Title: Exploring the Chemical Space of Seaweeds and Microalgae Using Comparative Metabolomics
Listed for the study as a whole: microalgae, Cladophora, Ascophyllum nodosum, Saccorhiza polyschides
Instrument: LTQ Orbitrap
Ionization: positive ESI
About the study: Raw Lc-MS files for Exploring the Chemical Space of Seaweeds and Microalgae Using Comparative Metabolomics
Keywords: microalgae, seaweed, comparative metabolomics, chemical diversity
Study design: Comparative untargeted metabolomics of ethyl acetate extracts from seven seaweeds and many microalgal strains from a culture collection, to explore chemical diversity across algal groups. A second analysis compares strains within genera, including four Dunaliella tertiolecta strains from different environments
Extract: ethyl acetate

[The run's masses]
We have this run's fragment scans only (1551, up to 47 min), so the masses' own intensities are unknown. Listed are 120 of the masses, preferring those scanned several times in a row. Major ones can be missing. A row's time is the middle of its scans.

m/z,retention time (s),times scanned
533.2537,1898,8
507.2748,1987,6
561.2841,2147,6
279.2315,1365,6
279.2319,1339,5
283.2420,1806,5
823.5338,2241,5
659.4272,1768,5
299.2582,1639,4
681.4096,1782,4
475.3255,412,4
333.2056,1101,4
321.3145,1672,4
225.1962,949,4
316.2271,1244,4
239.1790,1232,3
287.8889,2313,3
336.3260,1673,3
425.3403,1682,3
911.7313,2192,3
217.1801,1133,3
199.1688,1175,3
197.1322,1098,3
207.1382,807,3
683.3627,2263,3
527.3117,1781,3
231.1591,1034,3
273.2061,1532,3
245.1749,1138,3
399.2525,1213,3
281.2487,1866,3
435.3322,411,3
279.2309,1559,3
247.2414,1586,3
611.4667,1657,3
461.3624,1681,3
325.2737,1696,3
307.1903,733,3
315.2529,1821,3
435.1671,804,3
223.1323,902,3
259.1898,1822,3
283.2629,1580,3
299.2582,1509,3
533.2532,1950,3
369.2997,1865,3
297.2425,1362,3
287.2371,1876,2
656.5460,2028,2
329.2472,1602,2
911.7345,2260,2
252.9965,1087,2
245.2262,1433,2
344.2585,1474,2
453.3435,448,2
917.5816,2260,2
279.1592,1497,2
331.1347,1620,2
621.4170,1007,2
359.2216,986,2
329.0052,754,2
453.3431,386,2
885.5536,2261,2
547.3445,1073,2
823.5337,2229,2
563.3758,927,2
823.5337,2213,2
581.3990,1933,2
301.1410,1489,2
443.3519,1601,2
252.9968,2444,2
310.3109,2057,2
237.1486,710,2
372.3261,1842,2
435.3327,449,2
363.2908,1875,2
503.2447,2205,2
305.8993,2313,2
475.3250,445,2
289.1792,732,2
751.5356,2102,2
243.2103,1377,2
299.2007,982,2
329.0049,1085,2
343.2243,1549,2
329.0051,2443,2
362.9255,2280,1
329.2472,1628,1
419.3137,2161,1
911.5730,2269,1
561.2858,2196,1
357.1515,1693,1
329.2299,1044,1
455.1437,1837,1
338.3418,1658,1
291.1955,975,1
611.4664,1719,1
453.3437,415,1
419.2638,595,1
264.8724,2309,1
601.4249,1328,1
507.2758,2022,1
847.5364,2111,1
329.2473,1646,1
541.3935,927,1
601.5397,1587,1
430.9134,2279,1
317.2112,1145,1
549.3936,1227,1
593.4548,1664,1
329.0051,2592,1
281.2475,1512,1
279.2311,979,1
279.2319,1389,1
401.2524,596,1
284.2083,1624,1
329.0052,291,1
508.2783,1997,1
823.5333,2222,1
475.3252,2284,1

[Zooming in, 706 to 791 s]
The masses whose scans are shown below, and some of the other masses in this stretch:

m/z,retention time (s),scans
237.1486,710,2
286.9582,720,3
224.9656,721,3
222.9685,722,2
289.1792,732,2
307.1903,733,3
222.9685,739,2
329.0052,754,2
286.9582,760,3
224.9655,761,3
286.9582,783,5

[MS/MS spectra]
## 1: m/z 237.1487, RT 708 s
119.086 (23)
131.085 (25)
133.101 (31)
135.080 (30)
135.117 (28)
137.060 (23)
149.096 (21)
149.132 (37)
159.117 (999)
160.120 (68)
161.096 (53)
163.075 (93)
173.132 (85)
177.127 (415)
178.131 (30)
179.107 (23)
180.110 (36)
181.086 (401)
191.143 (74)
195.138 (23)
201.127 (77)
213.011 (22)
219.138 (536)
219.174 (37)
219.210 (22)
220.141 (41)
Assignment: The ion is C14H21O3+.
Annotated peaks:
m/z 159.117 C12H15+ loss of C2H6O3
m/z 161.096 C11H13O+ loss of C3H8O2
m/z 163.075 C10H11O2+ loss of C4H10O
m/z 173.132 C13H17+ loss of CH2O2 + H2O
m/z 177.127 C12H17O+ loss of C2H4O2
m/z 181.086 C10H13O3+ loss of C4H8
m/z 191.143 C13H19O+ loss of CH2O2
m/z 201.127 C14H17O+ loss of 2 H2O
m/z 219.138 C14H19O2+ loss of H2O

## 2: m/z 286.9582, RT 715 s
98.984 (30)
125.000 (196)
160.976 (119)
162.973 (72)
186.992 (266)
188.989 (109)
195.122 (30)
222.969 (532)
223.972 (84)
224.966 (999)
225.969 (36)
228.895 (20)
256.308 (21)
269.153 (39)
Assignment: Ion formula probably C6H13Cl3O4P+. What was isolated is the M+2 isotope of that ion.

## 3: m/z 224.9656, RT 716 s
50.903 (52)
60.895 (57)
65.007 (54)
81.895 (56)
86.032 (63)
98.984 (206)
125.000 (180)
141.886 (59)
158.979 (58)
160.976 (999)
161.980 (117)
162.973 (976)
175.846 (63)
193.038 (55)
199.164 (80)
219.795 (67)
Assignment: Reads as inorganic or metal-containing ion.

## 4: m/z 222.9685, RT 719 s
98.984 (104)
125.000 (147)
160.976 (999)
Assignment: Ion formula probably C4H10Cl2O4P+. Class: Organic phosphoric acids and derivatives. Possibly formed in the source.

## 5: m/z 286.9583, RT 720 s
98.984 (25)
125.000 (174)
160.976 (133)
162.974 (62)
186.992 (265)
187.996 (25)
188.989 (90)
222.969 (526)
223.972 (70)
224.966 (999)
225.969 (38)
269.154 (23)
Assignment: Ion formula probably C6H13Cl3O4P+. What was isolated is the M+2 isotope of that ion.

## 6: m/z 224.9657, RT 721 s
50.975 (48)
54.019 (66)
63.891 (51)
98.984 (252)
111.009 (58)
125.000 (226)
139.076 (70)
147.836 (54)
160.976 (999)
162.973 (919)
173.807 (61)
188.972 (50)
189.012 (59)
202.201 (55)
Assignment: Reads as inorganic or metal-containing ion.

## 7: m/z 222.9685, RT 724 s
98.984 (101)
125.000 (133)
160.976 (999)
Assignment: Ion formula probably C4H10Cl2O4P+. Class: Organic phosphoric acids and derivatives. Possibly formed in the source.

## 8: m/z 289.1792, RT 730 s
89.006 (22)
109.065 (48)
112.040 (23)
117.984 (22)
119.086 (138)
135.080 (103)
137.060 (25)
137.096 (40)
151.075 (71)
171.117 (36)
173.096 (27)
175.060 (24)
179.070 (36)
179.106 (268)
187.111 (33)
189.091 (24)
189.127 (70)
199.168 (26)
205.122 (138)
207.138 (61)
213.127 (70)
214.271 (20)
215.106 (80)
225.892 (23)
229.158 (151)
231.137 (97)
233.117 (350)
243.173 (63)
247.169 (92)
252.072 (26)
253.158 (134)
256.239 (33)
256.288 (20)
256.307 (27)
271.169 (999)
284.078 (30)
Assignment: Ion formula probably C18H25O3+.
Annotated peaks:
m/z 109.065 C7H9O+ loss of C11H16O2
m/z 119.086 C9H11+ loss of C9H14O3
m/z 135.080 C9H11O+ loss of C9H14O2
m/z 151.075 C9H11O2+ loss of C9H14O
m/z 179.106 C11H15O2+ loss of C7H10O
m/z 189.127 C13H17O+ loss of C5H8O2
m/z 205.122 C13H17O2+ loss of C5H8O
m/z 207.138 C13H19O2+ loss of C5H6O
m/z 213.127 C15H17O+ loss of C3H8O2
m/z 215.106 C14H15O2+ loss of C4H10O
m/z 229.158 C16H21O+ loss of C2H4O2
m/z 231.137 C15H19O2+ loss of C3H6O
m/z 233.117 C14H17O3+ loss of C4H8
m/z 243.173 C17H23O+ loss of CH2O2
m/z 247.169 C16H23O2+ loss of C2H2O
m/z 253.158 C18H21O+ loss of 2 H2O
m/z 271.169 C18H23O2+ loss of H2O

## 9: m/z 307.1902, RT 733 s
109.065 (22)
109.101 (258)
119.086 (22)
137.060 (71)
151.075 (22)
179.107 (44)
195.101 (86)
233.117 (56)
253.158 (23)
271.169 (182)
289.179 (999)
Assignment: Likely formula C18H26O4 ([M+H]+, ion C18H27O4+).
Chance of each structure for C18H26O4 [M+H]+:
0.41 CC(=O)C=CC=C(C)C(=O)CC12OC1(C)CC(O)CC2(C)C
0.04 CC1(C)CC(=O)C(CCC2=C(O)CC(C)(C)CC2=O)=C(O)C1
0.55 other
Annotated peaks:
m/z 109.101 C8H13+ loss of C10H14O4
m/z 137.060 C8H9O2+ loss of C10H18O2
m/z 179.107 C11H15O2+ loss of C7H12O2
m/z 195.101 C11H15O3+ loss of C7H12O
m/z 233.117 C14H17O3+ loss of C4H10O
m/z 271.169 C18H23O2+ loss of 2 H2O
m/z 289.179 C18H25O3+ loss of H2O

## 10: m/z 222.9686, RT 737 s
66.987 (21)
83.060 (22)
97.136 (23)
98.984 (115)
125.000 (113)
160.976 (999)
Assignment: Ion formula probably C4H10Cl2O4P+. Class: Organic phosphoric acids and derivatives. Possibly formed in the source.

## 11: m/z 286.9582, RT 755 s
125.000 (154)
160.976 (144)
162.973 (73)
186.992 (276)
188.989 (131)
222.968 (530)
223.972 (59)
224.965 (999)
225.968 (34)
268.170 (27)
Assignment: Reads as inorganic or metal-containing ion.

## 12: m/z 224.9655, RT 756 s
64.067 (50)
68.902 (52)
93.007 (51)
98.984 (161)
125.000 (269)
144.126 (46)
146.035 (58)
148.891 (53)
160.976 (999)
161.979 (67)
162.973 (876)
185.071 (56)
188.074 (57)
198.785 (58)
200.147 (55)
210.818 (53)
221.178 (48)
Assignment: Reads as inorganic or metal-containing ion.

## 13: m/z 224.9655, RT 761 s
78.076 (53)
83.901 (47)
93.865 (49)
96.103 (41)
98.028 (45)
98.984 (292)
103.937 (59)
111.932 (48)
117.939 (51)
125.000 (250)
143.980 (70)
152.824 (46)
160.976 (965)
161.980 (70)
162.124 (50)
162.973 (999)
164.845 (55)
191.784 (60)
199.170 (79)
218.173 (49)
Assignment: Reads as inorganic or metal-containing ion.

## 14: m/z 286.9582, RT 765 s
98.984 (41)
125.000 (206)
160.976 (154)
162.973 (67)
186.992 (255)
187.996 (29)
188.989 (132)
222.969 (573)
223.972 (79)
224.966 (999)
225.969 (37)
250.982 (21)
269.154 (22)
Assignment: Reads as inorganic or metal-containing ion.

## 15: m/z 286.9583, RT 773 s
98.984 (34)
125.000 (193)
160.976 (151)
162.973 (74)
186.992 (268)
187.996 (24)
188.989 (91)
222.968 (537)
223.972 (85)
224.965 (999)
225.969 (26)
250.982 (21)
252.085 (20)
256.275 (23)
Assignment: Ion formula probably C6H13Cl3O4P+. What was isolated is the M+2 isotope of that ion.

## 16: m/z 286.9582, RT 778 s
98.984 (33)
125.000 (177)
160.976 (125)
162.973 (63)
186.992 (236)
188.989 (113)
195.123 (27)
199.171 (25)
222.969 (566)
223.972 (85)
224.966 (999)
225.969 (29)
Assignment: The ion is C6H13Cl3O4P+. What was isolated is the M+2 isotope of that ion.

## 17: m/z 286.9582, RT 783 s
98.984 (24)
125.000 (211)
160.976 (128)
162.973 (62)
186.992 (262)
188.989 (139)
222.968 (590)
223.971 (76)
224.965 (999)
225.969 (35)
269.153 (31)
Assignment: Ion formula probably C6H13Cl3O4P+. What was isolated is the M+2 isotope of that ion.

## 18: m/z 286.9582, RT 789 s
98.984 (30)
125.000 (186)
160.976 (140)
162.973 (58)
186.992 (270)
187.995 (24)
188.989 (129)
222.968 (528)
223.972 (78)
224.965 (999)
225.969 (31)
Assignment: Ion formula probably C6H13Cl3O4P+. What was isolated is the M+2 isotope of that ion.

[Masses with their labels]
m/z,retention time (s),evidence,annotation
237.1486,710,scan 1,C14H21O3+
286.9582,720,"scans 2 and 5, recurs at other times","perhaps an isotope peak of C6H13Cl3O4P+ (perhaps background, or a peak's tail)"
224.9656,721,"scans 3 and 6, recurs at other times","probably an inorganic or metal-containing ion (perhaps background, or a peak's tail)"
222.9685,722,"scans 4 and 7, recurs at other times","tentatively C4H10Cl2O4P+ (perhaps background, or a peak's tail)"
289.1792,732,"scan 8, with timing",probably [M+H-H2O]+ of the molecule that gives 307.1903 (C18H26O4)
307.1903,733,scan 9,probably C18H26O4 [M+H]+
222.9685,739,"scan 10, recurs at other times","tentatively C4H10Cl2O4P+ (perhaps background, or a peak's tail)"
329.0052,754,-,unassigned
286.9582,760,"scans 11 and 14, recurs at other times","probably an inorganic or metal-containing ion (perhaps background, or a peak's tail)"
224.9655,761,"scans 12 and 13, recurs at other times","probably an inorganic or metal-containing ion (perhaps background, or a peak's tail)"
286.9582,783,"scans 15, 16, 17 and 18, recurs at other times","perhaps an isotope peak of C6H13Cl3O4P+ (perhaps background, or a peak's tail)"

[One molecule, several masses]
- At 733 s, 2 masses probably come from one molecule, C18H26O4: 307.1903 [M+H]+ and 289.1792 [M+H-H2O]+.